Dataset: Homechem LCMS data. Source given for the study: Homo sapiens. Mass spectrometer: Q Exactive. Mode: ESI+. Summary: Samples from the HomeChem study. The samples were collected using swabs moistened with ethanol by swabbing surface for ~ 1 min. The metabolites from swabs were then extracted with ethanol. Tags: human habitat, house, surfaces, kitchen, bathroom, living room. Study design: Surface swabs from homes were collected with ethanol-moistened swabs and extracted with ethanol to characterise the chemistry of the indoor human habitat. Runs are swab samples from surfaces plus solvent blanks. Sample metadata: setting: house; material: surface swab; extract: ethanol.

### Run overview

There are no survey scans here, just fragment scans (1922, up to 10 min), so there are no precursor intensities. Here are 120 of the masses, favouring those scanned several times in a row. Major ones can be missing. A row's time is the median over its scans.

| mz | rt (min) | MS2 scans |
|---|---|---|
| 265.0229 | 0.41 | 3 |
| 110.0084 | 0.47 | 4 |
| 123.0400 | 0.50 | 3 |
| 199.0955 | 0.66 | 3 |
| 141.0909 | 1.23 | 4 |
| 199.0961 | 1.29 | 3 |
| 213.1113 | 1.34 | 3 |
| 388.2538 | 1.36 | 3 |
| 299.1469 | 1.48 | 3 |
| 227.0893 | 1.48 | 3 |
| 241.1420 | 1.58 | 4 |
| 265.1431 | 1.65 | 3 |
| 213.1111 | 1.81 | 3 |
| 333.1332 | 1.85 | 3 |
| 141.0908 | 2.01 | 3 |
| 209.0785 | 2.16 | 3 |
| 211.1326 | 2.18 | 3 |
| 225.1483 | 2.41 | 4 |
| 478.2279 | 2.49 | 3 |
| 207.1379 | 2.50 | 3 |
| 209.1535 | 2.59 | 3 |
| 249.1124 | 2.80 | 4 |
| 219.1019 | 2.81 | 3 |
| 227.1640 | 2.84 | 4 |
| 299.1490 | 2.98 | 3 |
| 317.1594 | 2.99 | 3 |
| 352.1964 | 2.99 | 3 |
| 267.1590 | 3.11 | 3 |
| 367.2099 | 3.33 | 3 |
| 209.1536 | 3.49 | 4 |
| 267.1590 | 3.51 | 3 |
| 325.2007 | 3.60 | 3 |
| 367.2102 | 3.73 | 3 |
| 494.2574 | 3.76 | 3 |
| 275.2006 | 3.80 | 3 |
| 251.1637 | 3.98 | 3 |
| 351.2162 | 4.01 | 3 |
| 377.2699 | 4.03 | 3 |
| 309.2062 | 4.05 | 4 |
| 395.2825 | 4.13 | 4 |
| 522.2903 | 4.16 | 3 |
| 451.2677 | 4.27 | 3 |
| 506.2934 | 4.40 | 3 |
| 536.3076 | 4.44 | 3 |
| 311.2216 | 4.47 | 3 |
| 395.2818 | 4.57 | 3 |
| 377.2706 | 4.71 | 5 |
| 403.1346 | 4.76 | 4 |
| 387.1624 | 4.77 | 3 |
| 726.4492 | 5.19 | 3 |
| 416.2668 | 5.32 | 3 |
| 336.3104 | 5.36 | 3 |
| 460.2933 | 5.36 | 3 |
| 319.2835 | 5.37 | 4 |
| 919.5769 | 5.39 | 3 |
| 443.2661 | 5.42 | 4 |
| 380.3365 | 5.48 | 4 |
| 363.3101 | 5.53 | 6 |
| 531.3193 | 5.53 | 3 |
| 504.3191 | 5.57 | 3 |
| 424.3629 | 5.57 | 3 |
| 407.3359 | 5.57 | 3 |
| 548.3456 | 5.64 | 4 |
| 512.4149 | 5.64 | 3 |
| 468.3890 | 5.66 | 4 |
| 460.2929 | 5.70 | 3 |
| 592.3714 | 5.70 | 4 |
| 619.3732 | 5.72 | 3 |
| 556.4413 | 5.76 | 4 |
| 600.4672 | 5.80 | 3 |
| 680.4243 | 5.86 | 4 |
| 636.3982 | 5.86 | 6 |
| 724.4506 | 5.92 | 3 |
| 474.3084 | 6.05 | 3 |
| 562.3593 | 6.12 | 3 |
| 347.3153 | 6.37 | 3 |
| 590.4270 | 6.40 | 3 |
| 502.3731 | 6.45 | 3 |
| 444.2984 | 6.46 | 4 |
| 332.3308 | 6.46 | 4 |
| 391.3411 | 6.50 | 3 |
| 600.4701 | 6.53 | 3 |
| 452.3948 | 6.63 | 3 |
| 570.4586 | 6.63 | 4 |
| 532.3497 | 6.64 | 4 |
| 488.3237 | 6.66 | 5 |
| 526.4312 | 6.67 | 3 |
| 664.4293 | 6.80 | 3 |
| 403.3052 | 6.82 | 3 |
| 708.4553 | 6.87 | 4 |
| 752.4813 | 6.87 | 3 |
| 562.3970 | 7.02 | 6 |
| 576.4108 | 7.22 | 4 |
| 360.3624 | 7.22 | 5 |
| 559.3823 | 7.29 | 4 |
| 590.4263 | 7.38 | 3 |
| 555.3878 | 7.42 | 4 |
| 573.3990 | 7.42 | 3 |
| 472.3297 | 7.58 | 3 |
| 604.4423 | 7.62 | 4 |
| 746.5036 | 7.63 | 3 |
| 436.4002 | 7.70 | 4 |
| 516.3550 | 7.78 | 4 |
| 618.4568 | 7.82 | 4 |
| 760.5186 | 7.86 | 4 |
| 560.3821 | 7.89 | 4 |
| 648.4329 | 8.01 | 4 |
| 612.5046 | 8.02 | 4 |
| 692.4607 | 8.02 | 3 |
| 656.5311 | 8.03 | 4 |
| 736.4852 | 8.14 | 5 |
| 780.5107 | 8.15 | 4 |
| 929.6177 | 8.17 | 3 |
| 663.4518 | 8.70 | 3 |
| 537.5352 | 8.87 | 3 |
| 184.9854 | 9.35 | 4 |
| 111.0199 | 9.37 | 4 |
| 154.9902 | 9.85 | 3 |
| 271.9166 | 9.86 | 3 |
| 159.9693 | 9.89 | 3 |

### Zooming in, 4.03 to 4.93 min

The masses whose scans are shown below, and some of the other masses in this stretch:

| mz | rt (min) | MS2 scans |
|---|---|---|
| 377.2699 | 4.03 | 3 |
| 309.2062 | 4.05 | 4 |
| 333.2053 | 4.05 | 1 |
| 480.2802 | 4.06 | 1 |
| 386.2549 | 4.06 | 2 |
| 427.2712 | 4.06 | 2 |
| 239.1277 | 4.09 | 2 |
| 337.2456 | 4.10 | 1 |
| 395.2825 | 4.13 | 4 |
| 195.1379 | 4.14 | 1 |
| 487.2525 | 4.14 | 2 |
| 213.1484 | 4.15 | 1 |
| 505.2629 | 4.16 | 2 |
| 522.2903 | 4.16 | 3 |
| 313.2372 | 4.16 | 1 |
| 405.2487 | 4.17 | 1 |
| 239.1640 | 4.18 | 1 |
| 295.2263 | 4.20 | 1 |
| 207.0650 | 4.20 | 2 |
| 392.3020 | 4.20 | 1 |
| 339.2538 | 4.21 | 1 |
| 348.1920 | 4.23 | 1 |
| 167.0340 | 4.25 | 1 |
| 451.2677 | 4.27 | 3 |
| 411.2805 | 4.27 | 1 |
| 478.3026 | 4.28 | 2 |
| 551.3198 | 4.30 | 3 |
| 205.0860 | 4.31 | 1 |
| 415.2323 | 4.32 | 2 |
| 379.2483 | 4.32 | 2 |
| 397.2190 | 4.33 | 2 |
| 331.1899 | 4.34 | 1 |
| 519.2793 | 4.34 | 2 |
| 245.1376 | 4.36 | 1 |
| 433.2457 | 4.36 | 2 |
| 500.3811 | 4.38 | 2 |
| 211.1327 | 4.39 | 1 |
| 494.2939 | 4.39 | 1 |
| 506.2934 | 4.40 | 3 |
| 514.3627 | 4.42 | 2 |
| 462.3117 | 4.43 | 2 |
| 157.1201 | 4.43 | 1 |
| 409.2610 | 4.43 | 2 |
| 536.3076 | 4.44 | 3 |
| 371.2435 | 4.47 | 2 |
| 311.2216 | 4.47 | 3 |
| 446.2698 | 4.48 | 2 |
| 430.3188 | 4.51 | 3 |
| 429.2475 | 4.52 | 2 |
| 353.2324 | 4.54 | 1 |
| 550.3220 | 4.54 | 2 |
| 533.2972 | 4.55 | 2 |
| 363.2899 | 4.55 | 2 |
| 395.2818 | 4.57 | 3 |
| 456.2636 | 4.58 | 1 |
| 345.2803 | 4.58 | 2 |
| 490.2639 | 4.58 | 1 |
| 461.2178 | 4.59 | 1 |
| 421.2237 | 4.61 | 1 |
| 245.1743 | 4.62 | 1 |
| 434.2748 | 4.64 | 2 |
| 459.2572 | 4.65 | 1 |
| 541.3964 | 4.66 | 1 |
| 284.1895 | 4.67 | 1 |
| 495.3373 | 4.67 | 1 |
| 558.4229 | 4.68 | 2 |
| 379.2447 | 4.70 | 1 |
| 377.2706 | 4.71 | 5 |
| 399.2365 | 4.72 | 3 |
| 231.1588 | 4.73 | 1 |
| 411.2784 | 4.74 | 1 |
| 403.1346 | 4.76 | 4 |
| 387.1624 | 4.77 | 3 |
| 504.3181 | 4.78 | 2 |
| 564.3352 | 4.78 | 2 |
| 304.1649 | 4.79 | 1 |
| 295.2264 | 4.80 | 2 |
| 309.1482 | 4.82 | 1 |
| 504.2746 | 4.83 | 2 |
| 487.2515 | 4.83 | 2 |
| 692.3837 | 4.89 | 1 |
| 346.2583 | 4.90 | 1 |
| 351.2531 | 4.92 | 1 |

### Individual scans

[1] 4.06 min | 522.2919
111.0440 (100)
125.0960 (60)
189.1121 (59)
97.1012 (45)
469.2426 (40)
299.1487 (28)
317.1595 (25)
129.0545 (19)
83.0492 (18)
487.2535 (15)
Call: Likely formula C24H40O11 ([M+NH4]+, ion C24H44NO11+). Estimated probability 0.81.
Peak formulas, by exact mass:
- 487.2535 = C24H39O10+ loss of H2O + NH3
- 469.2426 = C24H37O9+ loss of 2 H2O + NH3
- 317.1595 = C15H25O7+
- 299.1487 = C15H23O6+
- 189.1121 = C9H17O4+
- 129.0545 = C6H9O3+
- 125.0960 = C8H13O+
- 111.0440 = C6H7O2+
- 97.1012 = C7H13+
- 83.0492 = C5H7O+

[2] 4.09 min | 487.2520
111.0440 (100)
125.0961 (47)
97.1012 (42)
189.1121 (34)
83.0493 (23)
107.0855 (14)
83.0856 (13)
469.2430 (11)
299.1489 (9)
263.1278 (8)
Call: Elutes with scan 1, and together they fit one molecule, C24H40O11, as [M+NH4]+ there and [M+H-H2O]+ here. So this ion is probably C24H39O10+.
Peak formulas, by exact mass:
- 469.2430 = C24H37O9+ loss of H2O
- 299.1489 = C15H23O6+ loss of C9H16O4
- 263.1278 = C15H19O4+
- 189.1121 = C9H17O4+
- 125.0961 = C8H13O+
- 111.0440 = C6H7O2+
- 107.0855 = C8H11+
- 97.1012 = C7H13+
- 83.0856 = C6H11+
- 83.0493 = C5H7O+
Possible structures for C24H38O10 [M+H]+ (probability):
- O=C(O)CCCCCCCC(=O)OC1COC2C(OC(=O)CCCCCCCC(=O)O)COC12 (in silico): 18%
- not listed: 82%

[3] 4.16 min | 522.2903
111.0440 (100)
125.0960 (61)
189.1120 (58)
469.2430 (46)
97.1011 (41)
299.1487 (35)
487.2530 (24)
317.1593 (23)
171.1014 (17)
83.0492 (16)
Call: Likely formula C24H40O11 ([M+NH4]+, ion C24H44NO11+). Estimated probability 0.81.
Peak formulas, by exact mass:
- 487.2530 = C24H39O10+ loss of H2O + NH3
- 469.2430 = C24H37O9+ loss of 2 H2O + NH3
- 317.1593 = C15H25O7+
- 299.1487 = C15H23O6+
- 189.1120 = C9H17O4+
- 171.1014 = C9H15O3+
- 125.0960 = C8H13O+
- 111.0440 = C6H7O2+
- 97.1011 = C7H13+
- 83.0492 = C5H7O+

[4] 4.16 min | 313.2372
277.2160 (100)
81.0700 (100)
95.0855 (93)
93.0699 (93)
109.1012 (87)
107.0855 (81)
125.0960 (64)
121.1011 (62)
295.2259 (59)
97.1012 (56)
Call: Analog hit: FA 18:3;O | [M+H]+ | delta +18.0106 | +H2O. (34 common, 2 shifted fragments) Ion formula C18H33O4+. The formula is firmer than the structure.
Peak formulas, by exact mass:
- 295.2259 = C18H31O3+ loss of H2O
- 277.2160 = C18H29O2+ loss of 2 H2O
- 125.0960 = C8H13O+ loss of C10H20O3
- 121.1011 = C9H13+ loss of C9H20O4
- 109.1012 = C8H13+
- 107.0855 = C8H11+
- 97.1012 = C7H13+
- 95.0855 = C7H11+
- 93.0699 = C7H9+
- 81.0700 = C6H9+

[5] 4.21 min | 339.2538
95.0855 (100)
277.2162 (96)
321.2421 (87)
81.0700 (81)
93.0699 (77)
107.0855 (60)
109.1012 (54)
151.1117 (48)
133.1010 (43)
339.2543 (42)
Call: Likely formula C20H34O4 ([M+H]+, ion C20H35O4+). Estimated probability 0.94.
Peak formulas, by exact mass:
- 339.2543 = precursor
- 321.2421 = C20H33O3+ loss of H2O
- 277.2162 = C18H29O2+ loss of C2H6O2
- 151.1117 = C10H15O+ loss of C10H20O3
- 133.1010 = C10H13+
- 109.1012 = C8H13+
- 107.0855 = C8H11+
- 95.0855 = C7H11+
- 93.0699 = C7H9+
- 81.0700 = C6H9+

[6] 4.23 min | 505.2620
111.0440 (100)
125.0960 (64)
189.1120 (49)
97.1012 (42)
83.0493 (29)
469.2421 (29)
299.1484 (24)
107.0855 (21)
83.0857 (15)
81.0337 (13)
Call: Comes out with scan 1, and together they fit one molecule, C24H40O11, as [M+NH4]+ there and [M+H]+ here. So this ion is probably C24H41O11+.
Peak formulas, by exact mass:
- 469.2421 = C24H37O9+ loss of 2 H2O
- 299.1484 = C15H23O6+
- 189.1120 = C9H17O4+
- 125.0960 = C8H13O+
- 111.0440 = C6H7O2+
- 107.0855 = C8H11+
- 97.1012 = C7H13+
- 83.0857 = C6H11+
- 83.0493 = C5H7O+
- 81.0337 = C5H5O+

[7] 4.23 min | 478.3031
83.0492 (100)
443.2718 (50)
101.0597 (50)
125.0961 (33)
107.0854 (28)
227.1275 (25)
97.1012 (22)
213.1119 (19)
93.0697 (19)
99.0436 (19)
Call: Best ion formula, uncertain: C23H44NO9+. Estimated probability 0.85.
Peak formulas, by exact mass:
- 227.1275 = C12H19O4+
- 213.1119 = C11H17O4+
- 125.0961 = C8H13O+
- 107.0854 = C8H11+
- 101.0597 = C5H9O2+
- 99.0436 = C5H7O2+
- 97.1012 = C7H13+
- 93.0697 = C7H9+
- 83.0492 = C5H7O+

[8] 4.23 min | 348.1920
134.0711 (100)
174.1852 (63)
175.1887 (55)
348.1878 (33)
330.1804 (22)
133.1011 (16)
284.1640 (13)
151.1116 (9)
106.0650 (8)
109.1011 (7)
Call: Likely formula C18H25N3O4 ([M+H]+, ion C18H26N3O4+). Estimated probability 0.75.
Peak formulas, by exact mass:
- 348.1878 = precursor
- 330.1804 = C18H24N3O3+ loss of H2O
- 151.1116 = C10H15O+ loss of C8H11N3O3
- 134.0711 = C7H8N3+
- 133.1011 = C10H13+
- 109.1011 = C8H13+
- 106.0650 = C7H8N+

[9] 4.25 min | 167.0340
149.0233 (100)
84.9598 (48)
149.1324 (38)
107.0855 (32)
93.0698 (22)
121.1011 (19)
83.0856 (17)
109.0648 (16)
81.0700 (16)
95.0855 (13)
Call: Ion formula C8H7O4+; adduct and structure open.

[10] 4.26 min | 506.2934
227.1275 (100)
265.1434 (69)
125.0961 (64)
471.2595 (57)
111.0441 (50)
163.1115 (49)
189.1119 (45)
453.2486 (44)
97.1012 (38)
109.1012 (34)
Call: Likely formula C24H40O10 ([M+NH4]+, ion C24H44NO10+). Estimated probability 0.85.
Peak formulas, by exact mass:
- 471.2595 = C24H39O9+ loss of H2O + NH3
- 453.2486 = C24H37O8+ loss of 2 H2O + NH3
- 265.1434 = C15H21O4+
- 227.1275 = C12H19O4+
- 189.1119 = C9H17O4+
- 163.1115 = C11H15O+
- 125.0961 = C8H13O+
- 111.0441 = C6H7O2+
- 109.1012 = C8H13+
- 97.1012 = C7H13+

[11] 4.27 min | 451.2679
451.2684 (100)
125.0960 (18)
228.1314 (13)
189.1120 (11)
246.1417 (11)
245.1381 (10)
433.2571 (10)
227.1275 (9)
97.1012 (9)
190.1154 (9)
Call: Neutral losses: H2O to 433.2571. Fragments with one fitting formula: 125.0960 C8H13O+, 97.1012 C7H13+. Tentative formulas, best first: C24H36N4NaO3+, score 0.09.

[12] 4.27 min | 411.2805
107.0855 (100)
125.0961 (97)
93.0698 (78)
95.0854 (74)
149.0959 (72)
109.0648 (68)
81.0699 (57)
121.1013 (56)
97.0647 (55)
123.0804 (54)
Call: Fragments with one fitting formula: 149.0959 C10H13O+, 125.0961 C8H13O+, 123.0804 C8H11O+, 121.1013 C9H13+, 109.0648 C7H9O+, 107.0855 C8H11+, 97.0647 C6H9O+, 95.0854 C7H11+, 93.0698 C7H9+, 81.0699 C6H9+.

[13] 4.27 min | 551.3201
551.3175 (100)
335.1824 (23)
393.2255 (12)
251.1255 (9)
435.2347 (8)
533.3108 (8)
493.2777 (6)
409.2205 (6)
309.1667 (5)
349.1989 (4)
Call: Best ion formula, uncertain: C28H48NaO9+. Estimated probability 0.62.
Peak formulas, by exact mass:
- 551.3175 = precursor
- 435.2347 = C22H36NaO7+ loss of C6H12O2
- 349.1989 = C18H30NaO5+
- 335.1824 = C17H28NaO5+
- 309.1667 = C15H26NaO5+
- 251.1255 = C12H20NaO4+

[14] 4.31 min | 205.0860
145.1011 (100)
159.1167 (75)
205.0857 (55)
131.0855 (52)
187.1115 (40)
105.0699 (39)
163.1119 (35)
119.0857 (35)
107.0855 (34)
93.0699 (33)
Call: Ion formula C12H13O3+; adduct and structure open. Estimated probability 1.00.
Peak formulas, by exact mass:
- 205.0857 = precursor
- 131.0855 = C10H11+ loss of C2H2O3
- 119.0857 = C9H11+ loss of C3H2O3
- 107.0855 = C8H11+ loss of C4H2O3
- 105.0699 = C8H9+ loss of C4H4O3
- 93.0699 = C7H9+ loss of C5H4O3

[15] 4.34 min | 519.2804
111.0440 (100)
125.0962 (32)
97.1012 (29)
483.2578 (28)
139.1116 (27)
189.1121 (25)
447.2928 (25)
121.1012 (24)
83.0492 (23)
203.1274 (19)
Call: Best ion formula, uncertain: C25H43O11+. Another ion of the same compound would help confirm this. Estimated probability 0.73.
Peak formulas, by exact mass:
- 483.2578 = C25H39O9+ loss of 2 H2O
- 203.1274 = C10H19O4+
- 189.1121 = C9H17O4+
- 139.1116 = C9H15O+
- 125.0962 = C8H13O+
- 121.1012 = C9H13+
- 111.0440 = C6H7O2+
- 97.1012 = C7H13+
- 83.0492 = C5H7O+

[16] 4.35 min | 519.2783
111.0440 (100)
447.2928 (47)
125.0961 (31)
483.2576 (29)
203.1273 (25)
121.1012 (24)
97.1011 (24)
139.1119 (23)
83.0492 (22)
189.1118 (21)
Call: Neutral losses: 2 H2O to 483.2576. Fragments with one fitting formula: 139.1119 C9H15O+, 125.0961 C8H13O+, 121.1012 C9H13+, 111.0440 C6H7O2+, 97.1011 C7H13+, 83.0492 C5H7O+. Tentative formulas, best first: C29H43O6S+, score 0.38.

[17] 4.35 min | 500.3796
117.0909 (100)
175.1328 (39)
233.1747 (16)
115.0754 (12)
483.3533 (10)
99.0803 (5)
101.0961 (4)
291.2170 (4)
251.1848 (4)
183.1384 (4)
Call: [M+NH4]+ of C24H50O9, probably PPG (8), CC(O)COC(C)COC(C)COC(C)COC(C)COC(C)COC(C)COC(C)CO. Estimated probability 0.77.
Peak formulas, by exact mass:
- 483.3533 = C24H51O9+ loss of NH3
- 233.1747 = C12H25O4+
- 175.1328 = C9H19O3+
- 117.0909 = C6H13O2+
- 115.0754 = C6H11O2+
- 101.0961 = C6H13O+
- 99.0803 = C6H11O+
Possible structures for C24H50O9 [M+NH4]+ (probability):
- PPG (8), CC(O)COC(C)COC(C)COC(C)COC(C)COC(C)COC(C)COC(C)CO: 77%
- OCCCOCCCOCCCOCCCOCCCOCCCOCCCOCCCO: 5%
- CC(O)COC(C)COC(C)COC(C)COCC(C)OCC(C)OCC(C)OCC(C)O: 4%
- not listed: 14%

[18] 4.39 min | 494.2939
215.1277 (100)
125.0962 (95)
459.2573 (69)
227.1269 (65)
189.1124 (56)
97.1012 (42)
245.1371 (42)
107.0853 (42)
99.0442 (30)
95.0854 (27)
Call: Best ion formula, uncertain: C23H44NO10+.
Peak formulas, by exact mass:
- 459.2573 = C23H39O9+ loss of H2O + NH3
- 227.1269 = C12H19O4+
- 215.1277 = C11H19O4+
- 189.1124 = C9H17O4+
- 125.0962 = C8H13O+
- 107.0853 = C8H11+
- 99.0442 = C5H7O2+
- 97.1012 = C7H13+
- 95.0854 = C7H11+

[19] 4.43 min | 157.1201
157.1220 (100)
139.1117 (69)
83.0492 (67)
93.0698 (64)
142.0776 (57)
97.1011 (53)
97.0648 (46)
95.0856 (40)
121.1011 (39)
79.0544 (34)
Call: Likely formula C9H16O2 ([M+H]+, ion C9H17O2+). Estimated probability 0.81.
Peak formulas, by exact mass:
- 157.1220 = precursor
- 139.1117 = C9H15O+ loss of H2O
- 121.1011 = C9H13+ loss of 2 H2O
- 97.1011 = C7H13+ loss of C2H4O2
- 97.0648 = C6H9O+ loss of C3H8O
- 95.0856 = C7H11+ loss of C2H6O2
- 93.0698 = C7H9+
- 83.0492 = C5H7O+ loss of C4H10O
- 79.0544 = C6H7+

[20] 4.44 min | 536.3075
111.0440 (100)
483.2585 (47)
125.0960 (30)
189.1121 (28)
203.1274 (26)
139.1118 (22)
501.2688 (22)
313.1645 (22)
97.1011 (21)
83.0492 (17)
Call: Likely formula C25H42O11 ([M+NH4]+, ion C25H46NO11+). Estimated probability 0.91.
Peak formulas, by exact mass:
- 501.2688 = C25H41O10+ loss of H2O + NH3
- 483.2585 = C25H39O9+ loss of 2 H2O + NH3
- 313.1645 = C16H25O6+
- 203.1274 = C10H19O4+
- 189.1121 = C9H17O4+
- 139.1118 = C9H15O+
- 125.0960 = C8H13O+
- 111.0440 = C6H7O2+
- 97.1011 = C7H13+
- 83.0492 = C5H7O+

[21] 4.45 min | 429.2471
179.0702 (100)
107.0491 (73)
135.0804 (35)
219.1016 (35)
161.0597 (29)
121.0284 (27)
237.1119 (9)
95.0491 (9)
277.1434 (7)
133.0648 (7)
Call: Best ion formula, uncertain: C22H37O8+. A better scan would help confirm this. Estimated probability 0.88.
Peak formulas, by exact mass:
- 237.1119 = C13H17O4+ loss of C9H20O4
- 219.1016 = C13H15O3+
- 179.0702 = C10H11O3+
- 161.0597 = C10H9O2+
- 135.0804 = C9H11O+
- 133.0648 = C9H9O+
- 121.0284 = C7H5O2+
- 107.0491 = C7H7O+
- 95.0491 = C6H7O+

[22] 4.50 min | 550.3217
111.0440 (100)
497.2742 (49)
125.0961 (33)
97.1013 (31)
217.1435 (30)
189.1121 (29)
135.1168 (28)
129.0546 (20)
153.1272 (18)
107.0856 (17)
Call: Likely formula C26H44O11 ([M+NH4]+, ion C26H48NO11+). Estimated probability 1.00.
Peak formulas, by exact mass:
- 497.2742 = C26H41O9+ loss of 2 H2O + NH3
- 217.1435 = C11H21O4+
- 189.1121 = C9H17O4+
- 153.1272 = C10H17O+
- 135.1168 = C10H15+
- 129.0546 = C6H9O3+
- 125.0961 = C8H13O+
- 111.0440 = C6H7O2+
- 107.0856 = C8H11+
- 97.1013 = C7H13+

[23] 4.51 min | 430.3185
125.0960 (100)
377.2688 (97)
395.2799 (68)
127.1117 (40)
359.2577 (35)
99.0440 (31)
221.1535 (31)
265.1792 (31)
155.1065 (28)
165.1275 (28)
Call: Likely formula C23H40O6 ([M+NH4]+, ion C23H44NO6+). Estimated probability 0.90.
Peak formulas, by exact mass:
- 395.2799 = C23H39O5+ loss of H2O + NH3
- 377.2688 = C23H37O4+ loss of 2 H2O + NH3
- 359.2577 = C23H35O3+
- 221.1535 = C14H21O2+
- 165.1275 = C11H17O+
- 155.1065 = C9H15O2+
- 127.1117 = C8H15O+
- 125.0960 = C8H13O+
- 99.0440 = C5H7O2+

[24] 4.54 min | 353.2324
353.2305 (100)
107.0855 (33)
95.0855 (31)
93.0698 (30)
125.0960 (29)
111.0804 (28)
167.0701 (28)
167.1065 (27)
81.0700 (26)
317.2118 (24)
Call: Ion formula C20H33O5+; adduct and structure open. A better scan would help confirm this. Estimated probability 0.98.
Peak formulas, by exact mass:
- 353.2305 = precursor
- 317.2118 = C20H29O3+ loss of 2 H2O
- 167.1065 = C10H15O2+ loss of C10H18O3
- 167.0701 = C9H11O3+ loss of C11H22O2
- 125.0960 = C8H13O+
- 111.0804 = C7H11O+
- 107.0855 = C8H11+
- 95.0855 = C7H11+
- 93.0698 = C7H9+
- 81.0700 = C6H9+

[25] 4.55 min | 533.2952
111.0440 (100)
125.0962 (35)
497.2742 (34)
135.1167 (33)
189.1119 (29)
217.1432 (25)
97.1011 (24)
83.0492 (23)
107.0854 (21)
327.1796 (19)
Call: Elutes with scan 22, and together they fit one molecule, C26H44O11, as [M+NH4]+ there and [M+H]+ here. The ion is then C26H45O11+.
Peak formulas, by exact mass:
- 497.2742 = C26H41O9+ loss of 2 H2O
- 327.1796 = C17H27O6+
- 217.1432 = C11H21O4+
- 189.1119 = C9H17O4+
- 135.1167 = C10H15+
- 125.0962 = C8H13O+
- 111.0440 = C6H7O2+
- 107.0854 = C8H11+
- 97.1011 = C7H13+
- 83.0492 = C5H7O+

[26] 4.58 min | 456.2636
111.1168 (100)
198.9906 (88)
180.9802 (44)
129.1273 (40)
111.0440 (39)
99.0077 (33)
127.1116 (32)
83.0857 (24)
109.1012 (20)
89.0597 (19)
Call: Best ion formula, uncertain: C20H42NO8S+. A better scan would help confirm this. Estimated probability 0.69.
Peak formulas, by exact mass:
- 198.9906 = C4H7O7S+
- 180.9802 = C4H5O6S+
- 129.1273 = C8H17O+
- 127.1116 = C8H15O+
- 111.1168 = C8H15+
- 111.0440 = C6H7O2+
- 109.1012 = C8H13+
- 99.0077 = C4H3O3+
- 89.0597 = C4H9O2+
- 83.0857 = C6H11+

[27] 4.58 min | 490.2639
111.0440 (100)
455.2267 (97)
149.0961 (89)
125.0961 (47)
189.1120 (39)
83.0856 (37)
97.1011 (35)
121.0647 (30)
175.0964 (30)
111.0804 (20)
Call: Best ion formula, uncertain: C23H40NO10+. The call may need more than this one scan. Estimated probability 0.57.
Peak formulas, by exact mass:
- 455.2267 = C23H35O9+ loss of H2O + NH3
- 189.1120 = C9H17O4+
- 175.0964 = C8H15O4+
- 149.0961 = C10H13O+
- 125.0961 = C8H13O+
- 121.0647 = C8H9O+
- 111.0804 = C7H11O+
- 111.0440 = C6H7O2+
- 97.1011 = C7H13+
- 83.0856 = C6H11+

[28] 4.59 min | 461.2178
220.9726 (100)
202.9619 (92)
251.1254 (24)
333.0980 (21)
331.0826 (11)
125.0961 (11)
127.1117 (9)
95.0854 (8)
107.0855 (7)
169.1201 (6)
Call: Fragments with one fitting formula: 127.1117 C8H15O+, 125.0961 C8H13O+, 107.0855 C8H11+, 95.0854 C7H11+.

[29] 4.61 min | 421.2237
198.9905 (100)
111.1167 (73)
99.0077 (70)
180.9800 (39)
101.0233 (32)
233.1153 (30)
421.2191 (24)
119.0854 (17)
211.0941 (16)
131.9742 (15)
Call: Fragments with one fitting formula: 119.0854 C9H11+, 111.1167 C8H15+, 101.0233 C4H5O3+, 99.0077 C4H3O3+.

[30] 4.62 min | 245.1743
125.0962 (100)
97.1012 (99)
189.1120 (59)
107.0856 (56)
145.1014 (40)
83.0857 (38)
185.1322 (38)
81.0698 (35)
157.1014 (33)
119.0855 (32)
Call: Likely formula C13H24O4 ([M+H]+, ion C13H25O4+). Estimated probability 0.95.
Peak formulas, by exact mass:
- 189.1120 = C9H17O4+ loss of C4H8
- 157.1014 = C12H13+
- 145.1014 = C11H13+
- 125.0962 = C8H13O+ loss of C5H12O3
- 119.0855 = C9H11+
- 107.0856 = C8H11+
- 97.1012 = C7H13+ loss of C6H12O4
- 83.0857 = C6H11+ loss of C7H14O4
- 81.0698 = C6H9+ loss of C7H16O4

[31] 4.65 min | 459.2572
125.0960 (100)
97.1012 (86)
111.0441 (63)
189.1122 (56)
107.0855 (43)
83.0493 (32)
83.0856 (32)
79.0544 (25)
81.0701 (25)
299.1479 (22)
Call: Best ion formula, uncertain: C23H39O9+. Estimated probability 0.83.
Peak formulas, by exact mass:
- 299.1479 = C15H23O6+ loss of C8H16O3
- 189.1122 = C9H17O4+
- 125.0960 = C8H13O+
- 111.0441 = C6H7O2+
- 107.0855 = C8H11+
- 97.1012 = C7H13+
- 83.0856 = C6H11+
- 83.0493 = C5H7O+
- 81.0701 = C6H9+
- 79.0544 = C6H7+

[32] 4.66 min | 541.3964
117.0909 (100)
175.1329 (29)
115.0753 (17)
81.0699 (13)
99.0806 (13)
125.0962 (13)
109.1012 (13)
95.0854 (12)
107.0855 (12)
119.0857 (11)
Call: Fragments with one fitting formula: 125.0962 C8H13O+, 119.0857 C9H11+, 117.0909 C6H13O2+, 115.0753 C6H11O2+, 109.1012 C8H13+, 107.0855 C8H11+, 99.0806 C6H11O+, 95.0854 C7H11+, 81.0699 C6H9+. Tentative formulas, best first: C27H57O10+, score 0.18.

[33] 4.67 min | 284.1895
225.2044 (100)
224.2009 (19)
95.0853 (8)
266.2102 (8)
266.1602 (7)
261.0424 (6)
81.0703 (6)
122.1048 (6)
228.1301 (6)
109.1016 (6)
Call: Fragments with one fitting formula: 109.1016 C8H13+, 95.0853 C7H11+, 81.0703 C6H9+.

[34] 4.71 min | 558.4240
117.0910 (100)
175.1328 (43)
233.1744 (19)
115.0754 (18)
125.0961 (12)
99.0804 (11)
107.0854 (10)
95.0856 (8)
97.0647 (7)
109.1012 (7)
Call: [M+NH4]+ of C27H56O10, probably PPG (9), CC(O)COC(C)COC(C)COC(C)COC(C)COC(C)COC(C)COC(C)COC(C)CO. Estimated probability 0.82.
Peak formulas, by exact mass:
- 233.1744 = C12H25O4+
- 175.1328 = C9H19O3+
- 125.0961 = C8H13O+
- 117.0910 = C6H13O2+
- 115.0754 = C6H11O2+
- 109.1012 = C8H13+
- 107.0854 = C8H11+
- 99.0804 = C6H11O+
- 97.0647 = C6H9O+
- 95.0856 = C7H11+
Possible structures for C27H56O10 [M+NH4]+ (probability):
- PPG (9), CC(O)COC(C)COC(C)COC(C)COC(C)COC(C)COC(C)COC(C)COC(C)CO: 82%
- not listed: 18%

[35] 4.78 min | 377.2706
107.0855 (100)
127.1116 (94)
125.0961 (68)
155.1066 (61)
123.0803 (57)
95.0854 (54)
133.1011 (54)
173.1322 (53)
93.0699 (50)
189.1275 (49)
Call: Fragments with one fitting formula: 173.1322 C13H17+, 155.1066 C9H15O2+, 133.1011 C10H13+, 127.1116 C8H15O+, 125.0961 C8H13O+, 123.0803 C8H11O+, 107.0855 C8H11+, 95.0854 C7H11+, 93.0699 C7H9+. Tentative formulas, best first: C20H41O4S+, score 0.13.

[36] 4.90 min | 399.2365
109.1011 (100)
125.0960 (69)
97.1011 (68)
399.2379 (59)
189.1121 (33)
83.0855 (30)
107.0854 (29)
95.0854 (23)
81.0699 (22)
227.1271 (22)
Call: Likely formula C21H34O7 ([M+H]+, ion C21H35O7+). Estimated probability 0.72.
Peak formulas, by exact mass:
- 399.2379 = precursor
- 227.1271 = C12H19O4+ loss of C9H16O3
- 189.1121 = C9H17O4+
- 125.0960 = C8H13O+
- 109.1011 = C8H13+
- 107.0854 = C8H11+
- 97.1011 = C7H13+
- 95.0854 = C7H11+
- 83.0855 = C6H11+
- 81.0699 = C6H9+

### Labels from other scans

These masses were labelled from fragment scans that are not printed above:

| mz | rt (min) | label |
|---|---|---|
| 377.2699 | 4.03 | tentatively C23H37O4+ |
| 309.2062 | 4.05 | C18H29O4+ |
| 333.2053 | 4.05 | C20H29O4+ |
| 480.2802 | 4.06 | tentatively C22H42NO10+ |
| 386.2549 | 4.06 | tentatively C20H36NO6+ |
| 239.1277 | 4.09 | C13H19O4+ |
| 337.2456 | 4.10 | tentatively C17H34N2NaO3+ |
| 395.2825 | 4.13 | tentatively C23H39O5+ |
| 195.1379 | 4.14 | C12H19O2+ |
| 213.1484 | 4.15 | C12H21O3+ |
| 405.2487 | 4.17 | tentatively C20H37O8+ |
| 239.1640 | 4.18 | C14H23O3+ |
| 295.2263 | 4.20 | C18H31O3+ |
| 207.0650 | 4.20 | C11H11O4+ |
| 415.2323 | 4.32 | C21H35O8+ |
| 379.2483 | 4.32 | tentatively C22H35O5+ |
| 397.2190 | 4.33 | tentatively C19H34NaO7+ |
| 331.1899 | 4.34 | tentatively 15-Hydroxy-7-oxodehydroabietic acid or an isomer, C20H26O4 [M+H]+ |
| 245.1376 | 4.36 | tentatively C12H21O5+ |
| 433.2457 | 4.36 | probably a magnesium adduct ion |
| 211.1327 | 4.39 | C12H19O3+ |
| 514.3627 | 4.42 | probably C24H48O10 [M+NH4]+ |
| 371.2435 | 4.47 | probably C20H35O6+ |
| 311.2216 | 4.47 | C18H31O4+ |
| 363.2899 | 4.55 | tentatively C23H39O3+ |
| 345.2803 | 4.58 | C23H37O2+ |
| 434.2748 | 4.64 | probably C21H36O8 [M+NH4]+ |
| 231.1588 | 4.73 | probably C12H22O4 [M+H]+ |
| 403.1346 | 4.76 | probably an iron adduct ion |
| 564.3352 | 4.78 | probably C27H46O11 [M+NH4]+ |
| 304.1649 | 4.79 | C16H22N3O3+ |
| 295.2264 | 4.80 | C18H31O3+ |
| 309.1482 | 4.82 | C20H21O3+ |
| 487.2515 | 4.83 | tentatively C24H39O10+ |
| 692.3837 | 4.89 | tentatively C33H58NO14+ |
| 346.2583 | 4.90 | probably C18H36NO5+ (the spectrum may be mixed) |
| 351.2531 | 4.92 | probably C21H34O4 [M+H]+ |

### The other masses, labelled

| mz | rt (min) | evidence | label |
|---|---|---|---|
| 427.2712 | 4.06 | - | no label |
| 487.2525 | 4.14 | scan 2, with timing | probably [M+H-H2O]+ of the molecule that gives 505.2629 (C24H40O11) |
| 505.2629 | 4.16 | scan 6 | probably C24H40O11 [M+H]+ |
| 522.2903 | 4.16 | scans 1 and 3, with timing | probably [M+NH4]+ of the molecule that gives 505.2629 (C24H40O11) |
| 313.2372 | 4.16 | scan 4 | C18H33O4+ |
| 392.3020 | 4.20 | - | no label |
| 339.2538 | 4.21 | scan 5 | probably C20H34O4 [M+H]+ |
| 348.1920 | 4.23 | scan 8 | probably C18H25N3O4 [M+H]+ |
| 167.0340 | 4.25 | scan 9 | probably C8H7O4+ |
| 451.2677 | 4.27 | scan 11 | no label |
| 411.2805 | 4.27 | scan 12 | no label |
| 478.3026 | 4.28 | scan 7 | tentatively C23H44NO9+ |
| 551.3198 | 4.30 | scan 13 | tentatively C28H48NaO9+ |
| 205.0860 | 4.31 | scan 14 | C12H13O3+ |
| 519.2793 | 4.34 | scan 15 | tentatively C25H43O11+ |
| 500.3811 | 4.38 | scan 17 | likely PPG (8), C24H50O9 [M+NH4]+, usually a lab contaminant |
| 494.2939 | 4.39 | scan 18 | tentatively C23H44NO10+ |
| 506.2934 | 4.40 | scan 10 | probably C24H40O10 [M+NH4]+ |
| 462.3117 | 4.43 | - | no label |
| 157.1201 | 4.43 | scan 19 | probably C9H16O2 [M+H]+ |
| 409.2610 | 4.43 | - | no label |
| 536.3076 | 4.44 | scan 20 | probably C25H42O11 [M+NH4]+ |
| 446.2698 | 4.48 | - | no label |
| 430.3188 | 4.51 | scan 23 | probably C23H40O6 [M+NH4]+ |
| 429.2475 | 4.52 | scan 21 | tentatively C22H37O8+ |
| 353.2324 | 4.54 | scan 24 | probably C20H33O5+ |
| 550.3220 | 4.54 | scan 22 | probably C26H44O11 [M+NH4]+ |
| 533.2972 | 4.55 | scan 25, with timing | probably [M+H]+ of the molecule that gives 550.3220 (C26H44O11) |
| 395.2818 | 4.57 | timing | probably [M+H-H2O]+ of the molecule that gives 430.3188 (C23H40O6) |
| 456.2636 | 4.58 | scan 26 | tentatively C20H42NO8S+ |
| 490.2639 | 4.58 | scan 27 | tentatively C23H40NO10+ |
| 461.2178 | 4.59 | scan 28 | no label |
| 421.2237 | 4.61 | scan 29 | no label |
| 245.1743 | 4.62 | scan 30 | probably C13H24O4 [M+H]+ |
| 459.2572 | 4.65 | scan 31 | tentatively C23H39O9+ |
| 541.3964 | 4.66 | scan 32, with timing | probably [M+H]+ of the molecule that gives 558.4229 (likely PPG (9)), usually a lab contaminant |
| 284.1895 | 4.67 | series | probably an ethoxylated polymer, one of a series with steps of C2H4O |
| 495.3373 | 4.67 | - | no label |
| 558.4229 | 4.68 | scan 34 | likely PPG (9), C27H56O10 [M+NH4]+, usually a lab contaminant |
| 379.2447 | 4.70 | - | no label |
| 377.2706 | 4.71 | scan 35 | no label |
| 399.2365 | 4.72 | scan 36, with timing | probably [M+H-H2O]+ of the molecule that gives 434.2748 (C21H36O8) |
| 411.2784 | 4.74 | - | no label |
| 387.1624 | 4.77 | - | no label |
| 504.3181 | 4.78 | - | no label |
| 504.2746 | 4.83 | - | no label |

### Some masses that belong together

- At 4.16 min, 3 masses probably come from one molecule, C24H40O11: 505.2629 [M+H]+, 522.2903 [M+NH4]+ and 487.2525 [M+H-H2O]+.
- At 4.51 min, 2 masses probably come from one molecule, C23H40O6: 430.3188 [M+NH4]+ and 395.2818 [M+H-H2O]+.
- At 4.54 min, 2 masses probably come from one molecule, C26H44O11: 550.3220 [M+NH4]+ and 533.2972 [M+H]+.
- At 4.64 min, 2 masses probably come from one molecule, C21H36O8: 434.2748 [M+NH4]+ and 399.2365 [M+H-H2O]+.
- At 4.68 min, 2 masses probably come from one molecule, likely PPG (9) (C27H56O10), usually a lab contaminant: 558.4229 [M+NH4]+ and 541.3964 [M+H]+.